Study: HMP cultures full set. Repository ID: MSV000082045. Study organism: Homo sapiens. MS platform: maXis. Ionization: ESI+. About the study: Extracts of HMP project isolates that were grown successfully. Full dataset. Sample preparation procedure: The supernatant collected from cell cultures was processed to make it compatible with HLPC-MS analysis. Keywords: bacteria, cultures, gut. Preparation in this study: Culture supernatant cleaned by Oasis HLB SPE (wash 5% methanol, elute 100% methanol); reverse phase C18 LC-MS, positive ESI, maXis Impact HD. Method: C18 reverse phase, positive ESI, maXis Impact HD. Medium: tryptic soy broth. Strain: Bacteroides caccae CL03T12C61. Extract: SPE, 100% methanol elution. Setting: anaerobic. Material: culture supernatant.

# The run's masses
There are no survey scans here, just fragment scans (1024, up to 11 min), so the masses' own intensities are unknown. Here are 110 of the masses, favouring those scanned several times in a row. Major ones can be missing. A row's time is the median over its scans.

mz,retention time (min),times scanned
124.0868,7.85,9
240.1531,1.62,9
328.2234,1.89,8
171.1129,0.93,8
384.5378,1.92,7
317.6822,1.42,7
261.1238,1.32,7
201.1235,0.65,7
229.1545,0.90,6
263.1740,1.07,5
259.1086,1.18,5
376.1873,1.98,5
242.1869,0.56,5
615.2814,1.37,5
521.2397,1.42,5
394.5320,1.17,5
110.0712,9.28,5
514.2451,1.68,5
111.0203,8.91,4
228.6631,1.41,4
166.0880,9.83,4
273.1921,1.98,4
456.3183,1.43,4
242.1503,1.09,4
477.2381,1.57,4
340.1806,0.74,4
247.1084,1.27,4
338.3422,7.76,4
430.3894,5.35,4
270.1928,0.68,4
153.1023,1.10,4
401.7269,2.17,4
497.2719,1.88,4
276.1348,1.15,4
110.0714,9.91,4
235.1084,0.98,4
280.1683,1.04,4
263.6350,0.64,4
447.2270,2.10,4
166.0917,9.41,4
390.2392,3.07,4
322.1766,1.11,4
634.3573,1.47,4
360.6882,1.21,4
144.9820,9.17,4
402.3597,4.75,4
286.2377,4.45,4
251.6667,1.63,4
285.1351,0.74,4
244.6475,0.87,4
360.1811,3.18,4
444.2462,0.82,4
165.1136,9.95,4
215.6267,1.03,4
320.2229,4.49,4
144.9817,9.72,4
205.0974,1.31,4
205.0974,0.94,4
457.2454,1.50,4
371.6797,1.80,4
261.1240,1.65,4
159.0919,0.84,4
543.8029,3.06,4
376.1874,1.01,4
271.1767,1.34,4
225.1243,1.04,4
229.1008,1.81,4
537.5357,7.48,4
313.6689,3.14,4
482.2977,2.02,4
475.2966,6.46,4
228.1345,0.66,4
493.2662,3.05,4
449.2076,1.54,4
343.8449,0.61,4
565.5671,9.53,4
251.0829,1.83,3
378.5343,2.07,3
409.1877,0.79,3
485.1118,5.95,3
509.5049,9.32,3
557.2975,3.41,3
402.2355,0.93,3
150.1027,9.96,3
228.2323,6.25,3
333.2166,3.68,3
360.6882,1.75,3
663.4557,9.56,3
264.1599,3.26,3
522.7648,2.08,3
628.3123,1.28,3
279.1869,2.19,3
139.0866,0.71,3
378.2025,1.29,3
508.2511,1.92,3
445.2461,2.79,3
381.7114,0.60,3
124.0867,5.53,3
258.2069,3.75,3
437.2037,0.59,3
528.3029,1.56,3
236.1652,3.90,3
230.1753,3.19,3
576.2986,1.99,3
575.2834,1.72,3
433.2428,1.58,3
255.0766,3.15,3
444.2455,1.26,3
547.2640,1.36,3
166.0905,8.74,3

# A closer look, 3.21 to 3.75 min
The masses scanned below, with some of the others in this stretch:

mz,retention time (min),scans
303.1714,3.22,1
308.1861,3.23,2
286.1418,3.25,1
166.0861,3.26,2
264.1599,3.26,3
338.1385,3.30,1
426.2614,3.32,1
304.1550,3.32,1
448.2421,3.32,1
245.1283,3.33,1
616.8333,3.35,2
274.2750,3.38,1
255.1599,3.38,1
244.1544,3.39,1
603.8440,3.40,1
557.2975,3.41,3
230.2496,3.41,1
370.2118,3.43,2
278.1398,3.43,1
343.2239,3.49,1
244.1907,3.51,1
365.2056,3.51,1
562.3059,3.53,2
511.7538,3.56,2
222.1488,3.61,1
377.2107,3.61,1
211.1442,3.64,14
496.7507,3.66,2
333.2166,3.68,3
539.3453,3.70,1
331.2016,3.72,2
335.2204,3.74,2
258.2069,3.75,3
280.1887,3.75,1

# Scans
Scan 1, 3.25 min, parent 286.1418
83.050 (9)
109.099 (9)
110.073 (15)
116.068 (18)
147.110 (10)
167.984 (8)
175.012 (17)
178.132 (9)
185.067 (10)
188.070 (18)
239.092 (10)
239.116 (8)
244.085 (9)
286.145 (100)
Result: Fragments with one fitting formula: 83.050 C5H7O+.

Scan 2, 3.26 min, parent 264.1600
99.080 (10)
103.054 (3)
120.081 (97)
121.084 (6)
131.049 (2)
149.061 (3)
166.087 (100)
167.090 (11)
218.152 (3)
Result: Neutral formula C15H21NO3 ([M+H]+); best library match Phe-C6:0, SMILES c1ccc(CC(NC(=O)CCCCC)C(=O)O)cc1.
Assigned peaks:
99.080 C6H11O+ (piece *C(=O)CCCCC)
103.054 C8H7+
131.049 C9H7O+
149.061 C9H9O2+ (piece *C(Cc1ccccc1)C(=O)O)
166.087 C9H12NO2+ (piece *NC(Cc1ccccc1)C(=O)O)

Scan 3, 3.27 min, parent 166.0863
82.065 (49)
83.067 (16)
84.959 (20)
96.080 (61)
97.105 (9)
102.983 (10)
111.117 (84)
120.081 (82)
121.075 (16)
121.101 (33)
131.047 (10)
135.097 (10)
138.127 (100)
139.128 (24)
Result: Ion C9H12NO2+, likely [M+H]+ of C9H11NO2; structure open. Some main peaks are unassigned, so the spectrum may be mixed.

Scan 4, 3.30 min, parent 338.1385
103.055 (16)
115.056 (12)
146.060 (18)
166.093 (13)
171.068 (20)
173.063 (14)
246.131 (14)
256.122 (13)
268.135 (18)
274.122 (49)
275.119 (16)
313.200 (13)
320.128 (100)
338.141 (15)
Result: Ion formula probably C20H20NO4+.

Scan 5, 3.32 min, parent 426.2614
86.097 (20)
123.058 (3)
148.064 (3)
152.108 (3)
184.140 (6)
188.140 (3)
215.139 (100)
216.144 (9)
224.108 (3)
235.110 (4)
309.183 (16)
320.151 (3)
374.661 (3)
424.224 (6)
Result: Ion C21H36N3O6+, likely [M+H]+ of C21H35N3O6; structure open.
Assigned peaks:
86.097 C5H12N+
215.139 C10H19N2O3+
309.183 C19H23N3O+•

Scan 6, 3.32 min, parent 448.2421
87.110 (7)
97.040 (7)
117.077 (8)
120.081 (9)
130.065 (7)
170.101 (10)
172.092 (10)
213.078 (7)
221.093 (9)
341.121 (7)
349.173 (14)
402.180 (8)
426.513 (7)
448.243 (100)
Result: Comes out with scan 5, and the two masses fit one molecule, C21H35N3O6, as [M+H]+ there and [M+Na]+ here. So this ion is probably C21H35N3NaO6+.

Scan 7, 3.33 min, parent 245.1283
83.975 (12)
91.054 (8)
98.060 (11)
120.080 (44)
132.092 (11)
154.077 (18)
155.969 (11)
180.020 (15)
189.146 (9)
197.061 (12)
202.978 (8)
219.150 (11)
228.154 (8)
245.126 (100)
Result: Tentatively cyclo(L-Phe-D-Pro), O=C1NC(Cc2ccccc2)C(=O)N2CCCC12 or a related isomer (C14H16N2O2, [M+H]+).

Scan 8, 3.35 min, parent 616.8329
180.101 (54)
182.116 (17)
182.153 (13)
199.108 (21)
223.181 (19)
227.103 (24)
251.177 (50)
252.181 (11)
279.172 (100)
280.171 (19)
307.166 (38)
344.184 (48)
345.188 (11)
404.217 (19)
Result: Unassigned.

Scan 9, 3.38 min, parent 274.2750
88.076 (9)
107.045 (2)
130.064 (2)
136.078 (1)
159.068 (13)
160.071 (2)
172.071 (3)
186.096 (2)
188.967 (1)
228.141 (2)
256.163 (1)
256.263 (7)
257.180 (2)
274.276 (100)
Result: Ion formula probably C16H36NO2+.

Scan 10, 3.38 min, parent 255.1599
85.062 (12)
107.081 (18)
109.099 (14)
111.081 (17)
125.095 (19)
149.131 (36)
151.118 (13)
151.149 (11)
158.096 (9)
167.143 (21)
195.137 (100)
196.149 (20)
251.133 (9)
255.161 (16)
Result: Ion formula probably C14H23O4+.
Assigned peaks:
111.081 C7H11O+
125.095 C8H13O+
151.149 C11H19+
167.143 C11H19O+
195.137 C12H19O2+
255.161 C14H23O4+ (precursor)

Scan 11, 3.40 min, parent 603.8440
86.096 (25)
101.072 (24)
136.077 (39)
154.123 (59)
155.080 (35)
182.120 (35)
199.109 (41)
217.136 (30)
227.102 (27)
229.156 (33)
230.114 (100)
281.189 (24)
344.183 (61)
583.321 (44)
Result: Fragments with one fitting formula: 101.072 C4H9N2O+, 86.096 C5H12N+. Often a marker: 86.096 (leucine or isoleucine immonium); isomers are possible.

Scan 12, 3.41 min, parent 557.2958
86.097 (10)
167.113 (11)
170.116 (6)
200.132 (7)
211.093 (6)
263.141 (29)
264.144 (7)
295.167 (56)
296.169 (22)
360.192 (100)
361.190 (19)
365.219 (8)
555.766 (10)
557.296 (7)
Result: Ion C29H41N4O7+, likely [M+H]+ of C29H40N4O7; structure open.
Assigned peaks:
86.097 C5H12N+
167.113 C4H15N4O3+
211.093 C6H15N2O6+
360.192 C19H26N3O4+
365.219 C18H29N4O4+
557.296 C29H41N4O7+ (precursor)

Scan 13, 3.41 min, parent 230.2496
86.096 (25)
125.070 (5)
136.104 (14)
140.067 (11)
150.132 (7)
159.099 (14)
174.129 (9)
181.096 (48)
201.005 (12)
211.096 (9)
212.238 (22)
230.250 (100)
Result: Ion formula probably C14H32NO+. A better scan would help confirm this.

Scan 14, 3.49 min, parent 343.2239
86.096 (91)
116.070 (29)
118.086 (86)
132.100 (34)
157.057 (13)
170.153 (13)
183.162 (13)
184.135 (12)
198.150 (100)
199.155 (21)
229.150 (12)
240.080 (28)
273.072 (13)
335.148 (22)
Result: Ion formula probably C17H31N2O5+. A better scan would help confirm this.

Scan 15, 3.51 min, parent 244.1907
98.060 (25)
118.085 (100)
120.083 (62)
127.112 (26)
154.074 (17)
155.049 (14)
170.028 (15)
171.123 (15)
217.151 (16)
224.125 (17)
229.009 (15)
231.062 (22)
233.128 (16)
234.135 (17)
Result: Ion C13H26NO3+, likely [M+H]+ of C13H25NO3; structure open. Some main peaks are unassigned, so the spectrum may be mixed.

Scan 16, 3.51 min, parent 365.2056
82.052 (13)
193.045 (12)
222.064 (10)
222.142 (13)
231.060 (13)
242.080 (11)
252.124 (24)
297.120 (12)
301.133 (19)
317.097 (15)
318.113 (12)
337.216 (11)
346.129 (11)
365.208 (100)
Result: Ion formula probably C17H30N2NaO5+. Another ion of the same compound would help confirm this.

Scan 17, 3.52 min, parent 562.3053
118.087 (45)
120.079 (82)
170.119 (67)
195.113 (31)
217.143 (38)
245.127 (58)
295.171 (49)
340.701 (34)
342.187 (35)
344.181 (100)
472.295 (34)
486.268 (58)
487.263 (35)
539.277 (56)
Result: Fragments with one fitting formula: 118.087 C5H12NO2+.

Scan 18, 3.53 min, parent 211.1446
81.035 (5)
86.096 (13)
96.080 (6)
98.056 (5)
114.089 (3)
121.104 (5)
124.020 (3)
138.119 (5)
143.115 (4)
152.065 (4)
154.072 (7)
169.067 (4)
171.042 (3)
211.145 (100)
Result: Ion C11H19N2O2+, likely [M+H]+ of C11H18N2O2; structure open.

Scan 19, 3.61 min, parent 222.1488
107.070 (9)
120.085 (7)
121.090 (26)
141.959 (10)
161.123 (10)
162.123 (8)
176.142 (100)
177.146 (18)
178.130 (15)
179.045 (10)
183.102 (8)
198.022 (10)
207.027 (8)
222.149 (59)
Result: Ion formula C13H20NO2+; adduct and structure open. A better scan would help confirm this.

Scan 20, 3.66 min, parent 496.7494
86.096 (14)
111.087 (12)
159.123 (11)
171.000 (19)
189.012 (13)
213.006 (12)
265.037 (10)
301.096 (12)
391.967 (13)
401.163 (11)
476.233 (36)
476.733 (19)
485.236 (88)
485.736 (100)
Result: Fragments with one fitting formula: 159.123 C6H15N4O+, 86.096 C5H12N+.

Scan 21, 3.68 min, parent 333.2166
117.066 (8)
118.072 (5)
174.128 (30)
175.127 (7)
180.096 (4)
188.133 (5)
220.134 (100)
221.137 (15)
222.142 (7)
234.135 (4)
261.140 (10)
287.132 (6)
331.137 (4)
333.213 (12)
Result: Ion formula probably C19H29N2O3+.
Assigned peaks:
117.066 C4H9N2O2+
174.128 C12H16N+
220.134 C13H18NO2+

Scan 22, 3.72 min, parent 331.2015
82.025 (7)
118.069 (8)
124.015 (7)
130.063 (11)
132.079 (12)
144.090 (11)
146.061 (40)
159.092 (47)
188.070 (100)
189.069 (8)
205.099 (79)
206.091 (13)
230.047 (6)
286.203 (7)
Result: Likely Trp-C8:0, CCCCCCCC(=O)NC(Cc1c[nH]c2ccccc12)C(=O)O (C19H26N2O3, [M+H]+).
Ranked candidates for C19H26N2O3 [M+H]+:
Trp-C8:0, CCCCCCCC(=O)NC(Cc1c[nH]c2ccccc12)C(=O)O 83%
not listed 17%
Assigned peaks:
146.061 C9H8NO+
159.092 C10H11N2+ tryptophan immonium
188.070 C11H10NO2+ (piece *C(Cc1c[nH]c2ccccc12)C(=O)O)

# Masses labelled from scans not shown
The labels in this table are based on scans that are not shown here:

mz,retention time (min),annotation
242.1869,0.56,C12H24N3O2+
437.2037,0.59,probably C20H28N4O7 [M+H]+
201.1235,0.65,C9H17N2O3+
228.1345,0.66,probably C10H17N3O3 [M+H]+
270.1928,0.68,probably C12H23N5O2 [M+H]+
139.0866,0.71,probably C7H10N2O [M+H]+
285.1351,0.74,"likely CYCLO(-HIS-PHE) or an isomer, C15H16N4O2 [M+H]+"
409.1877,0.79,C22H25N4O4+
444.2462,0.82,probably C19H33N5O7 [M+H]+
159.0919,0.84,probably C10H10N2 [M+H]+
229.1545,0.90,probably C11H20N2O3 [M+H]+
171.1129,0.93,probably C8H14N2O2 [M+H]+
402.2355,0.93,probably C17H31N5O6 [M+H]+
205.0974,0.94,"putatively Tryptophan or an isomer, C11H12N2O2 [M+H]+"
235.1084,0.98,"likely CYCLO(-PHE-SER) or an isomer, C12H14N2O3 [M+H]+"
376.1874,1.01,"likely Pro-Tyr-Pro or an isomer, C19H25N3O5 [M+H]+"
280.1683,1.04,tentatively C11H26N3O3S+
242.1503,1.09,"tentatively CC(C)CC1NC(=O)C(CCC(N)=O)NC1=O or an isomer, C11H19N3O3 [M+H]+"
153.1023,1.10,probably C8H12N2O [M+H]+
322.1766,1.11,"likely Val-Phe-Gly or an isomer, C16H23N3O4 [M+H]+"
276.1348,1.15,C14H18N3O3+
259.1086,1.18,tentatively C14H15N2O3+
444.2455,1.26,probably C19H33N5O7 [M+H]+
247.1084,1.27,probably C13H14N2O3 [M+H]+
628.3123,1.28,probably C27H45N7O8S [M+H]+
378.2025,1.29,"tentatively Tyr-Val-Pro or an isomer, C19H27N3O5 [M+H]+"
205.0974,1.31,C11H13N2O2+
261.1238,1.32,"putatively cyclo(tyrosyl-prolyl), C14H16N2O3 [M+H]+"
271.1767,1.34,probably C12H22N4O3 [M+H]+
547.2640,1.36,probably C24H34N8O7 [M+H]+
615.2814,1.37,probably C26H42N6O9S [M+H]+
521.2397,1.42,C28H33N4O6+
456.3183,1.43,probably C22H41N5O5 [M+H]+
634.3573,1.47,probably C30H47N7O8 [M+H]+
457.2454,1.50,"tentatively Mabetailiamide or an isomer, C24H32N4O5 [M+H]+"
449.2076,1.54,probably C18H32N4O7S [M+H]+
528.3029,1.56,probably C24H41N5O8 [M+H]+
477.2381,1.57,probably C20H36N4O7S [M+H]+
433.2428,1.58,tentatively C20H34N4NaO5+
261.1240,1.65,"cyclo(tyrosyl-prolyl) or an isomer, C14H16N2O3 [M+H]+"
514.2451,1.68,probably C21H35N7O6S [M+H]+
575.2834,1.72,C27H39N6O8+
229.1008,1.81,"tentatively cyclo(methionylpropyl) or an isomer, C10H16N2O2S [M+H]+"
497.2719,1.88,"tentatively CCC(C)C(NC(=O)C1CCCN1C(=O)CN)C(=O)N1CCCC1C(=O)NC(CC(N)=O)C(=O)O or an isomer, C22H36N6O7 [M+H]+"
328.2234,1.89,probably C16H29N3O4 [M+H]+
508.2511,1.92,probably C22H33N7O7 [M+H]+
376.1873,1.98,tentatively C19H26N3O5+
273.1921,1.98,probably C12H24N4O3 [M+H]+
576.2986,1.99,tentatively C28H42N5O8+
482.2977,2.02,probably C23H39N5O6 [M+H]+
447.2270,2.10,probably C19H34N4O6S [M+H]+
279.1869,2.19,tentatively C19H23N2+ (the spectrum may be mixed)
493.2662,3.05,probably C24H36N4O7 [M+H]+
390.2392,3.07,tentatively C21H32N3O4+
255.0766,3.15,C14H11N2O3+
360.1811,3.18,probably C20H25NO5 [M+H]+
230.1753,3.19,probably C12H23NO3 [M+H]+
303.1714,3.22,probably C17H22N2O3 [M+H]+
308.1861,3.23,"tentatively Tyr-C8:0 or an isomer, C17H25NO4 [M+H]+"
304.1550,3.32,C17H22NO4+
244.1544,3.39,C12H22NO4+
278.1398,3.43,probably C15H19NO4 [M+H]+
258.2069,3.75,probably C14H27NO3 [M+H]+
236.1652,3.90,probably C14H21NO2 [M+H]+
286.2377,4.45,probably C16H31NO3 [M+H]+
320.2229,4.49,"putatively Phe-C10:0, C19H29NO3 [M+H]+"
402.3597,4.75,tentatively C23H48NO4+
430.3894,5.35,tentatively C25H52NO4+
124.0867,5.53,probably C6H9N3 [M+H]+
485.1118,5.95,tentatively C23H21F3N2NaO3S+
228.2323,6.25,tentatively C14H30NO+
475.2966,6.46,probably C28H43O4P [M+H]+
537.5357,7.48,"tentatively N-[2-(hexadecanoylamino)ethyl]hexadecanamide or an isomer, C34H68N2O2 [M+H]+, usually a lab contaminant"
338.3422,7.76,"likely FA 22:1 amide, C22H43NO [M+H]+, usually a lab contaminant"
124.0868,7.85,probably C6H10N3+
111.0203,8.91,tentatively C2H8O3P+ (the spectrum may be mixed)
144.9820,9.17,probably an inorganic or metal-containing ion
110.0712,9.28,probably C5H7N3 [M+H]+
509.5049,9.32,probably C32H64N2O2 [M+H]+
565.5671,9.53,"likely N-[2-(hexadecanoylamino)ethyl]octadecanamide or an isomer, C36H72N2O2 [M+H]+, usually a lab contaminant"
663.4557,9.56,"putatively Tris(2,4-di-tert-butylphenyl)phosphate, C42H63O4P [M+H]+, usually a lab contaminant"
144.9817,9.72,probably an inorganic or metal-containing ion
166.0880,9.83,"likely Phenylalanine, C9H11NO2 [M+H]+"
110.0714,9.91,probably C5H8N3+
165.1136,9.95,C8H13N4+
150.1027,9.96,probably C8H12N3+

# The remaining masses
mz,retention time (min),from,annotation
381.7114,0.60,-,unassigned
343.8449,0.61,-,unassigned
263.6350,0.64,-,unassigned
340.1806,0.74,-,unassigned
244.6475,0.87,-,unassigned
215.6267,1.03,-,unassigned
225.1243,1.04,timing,probably [M+H-NH3]+ of the molecule that gives 242.1503 (tentatively CC(C)CC1NC(=O)C(CCC(N)=O)NC1=O or an isomer)
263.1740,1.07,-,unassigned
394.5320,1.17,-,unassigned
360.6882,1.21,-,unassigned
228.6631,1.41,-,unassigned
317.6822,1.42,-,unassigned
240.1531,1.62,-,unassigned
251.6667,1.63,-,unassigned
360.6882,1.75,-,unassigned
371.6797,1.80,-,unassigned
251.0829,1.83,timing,probably [M+Na]+ of the molecule that gives 229.1008 (tentatively cyclo(methionylpropyl) or an isomer)
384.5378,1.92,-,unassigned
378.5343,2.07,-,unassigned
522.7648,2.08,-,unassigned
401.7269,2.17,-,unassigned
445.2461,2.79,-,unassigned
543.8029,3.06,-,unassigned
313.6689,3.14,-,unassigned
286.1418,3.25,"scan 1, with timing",probably [M+Na]+ of the molecule that gives 264.1599 (putatively Phe-C6:0)
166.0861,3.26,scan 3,probably C9H11NO2 [M+H]+ (the spectrum may be mixed)
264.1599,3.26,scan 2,"putatively Phe-C6:0, C15H21NO3 [M+H]+"
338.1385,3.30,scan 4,tentatively C20H20NO4+
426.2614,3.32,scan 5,probably C21H35N3O6 [M+H]+
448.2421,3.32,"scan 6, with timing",probably [M+Na]+ of the molecule that gives 426.2614 (C21H35N3O6)
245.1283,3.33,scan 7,"tentatively cyclo(L-Phe-D-Pro) or an isomer, C14H16N2O2 [M+H]+"
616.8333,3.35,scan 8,unassigned
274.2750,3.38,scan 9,tentatively C16H36NO2+
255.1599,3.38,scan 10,tentatively C14H23O4+
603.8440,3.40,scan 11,unassigned
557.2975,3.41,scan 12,probably C29H40N4O7 [M+H]+
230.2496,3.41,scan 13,tentatively C14H32NO+
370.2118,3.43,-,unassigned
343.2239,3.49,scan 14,tentatively C17H31N2O5+
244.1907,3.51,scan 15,probably C13H25NO3 [M+H]+ (the spectrum may be mixed)
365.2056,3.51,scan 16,tentatively C17H30N2NaO5+
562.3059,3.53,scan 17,unassigned
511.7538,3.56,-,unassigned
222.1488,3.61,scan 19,probably C13H20NO2+
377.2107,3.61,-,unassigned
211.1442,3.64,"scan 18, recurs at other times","probably C11H18N2O2 [M+H]+ (perhaps background, or a peak's tail)"
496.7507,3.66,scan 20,unassigned
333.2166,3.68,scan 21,tentatively C19H29N2O3+
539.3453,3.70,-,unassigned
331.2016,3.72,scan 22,"likely Trp-C8:0, C19H26N2O3 [M+H]+"
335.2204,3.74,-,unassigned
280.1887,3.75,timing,probably [M+Na]+ of the molecule that gives 258.2069 (C14H27NO3)
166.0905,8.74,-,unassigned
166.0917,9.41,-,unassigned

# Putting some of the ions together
- At 1.09 min, 2 masses probably come from one molecule, tentatively CC(C)CC1NC(=O)C(CCC(N)=O)NC1=O or an isomer (C11H19N3O3): 242.1503 [M+H]+ and 225.1243 [M+H-NH3]+.
- At 1.81 min, 2 masses probably come from one molecule, tentatively cyclo(methionylpropyl) or an isomer (C10H16N2O2S): 229.1008 [M+H]+ and 251.0829 [M+Na]+.
- At 3.26 min, 2 masses probably come from one molecule, putatively Phe-C6:0 (C15H21NO3): 264.1599 [M+H]+ and 286.1418 [M+Na]+.
- At 3.32 min, 2 masses probably come from one molecule, C21H35N3O6: 426.2614 [M+H]+ and 448.2421 [M+Na]+.
- At 3.75 min, 2 masses probably come from one molecule, C14H27NO3: 258.2069 [M+H]+ and 280.1887 [M+Na]+.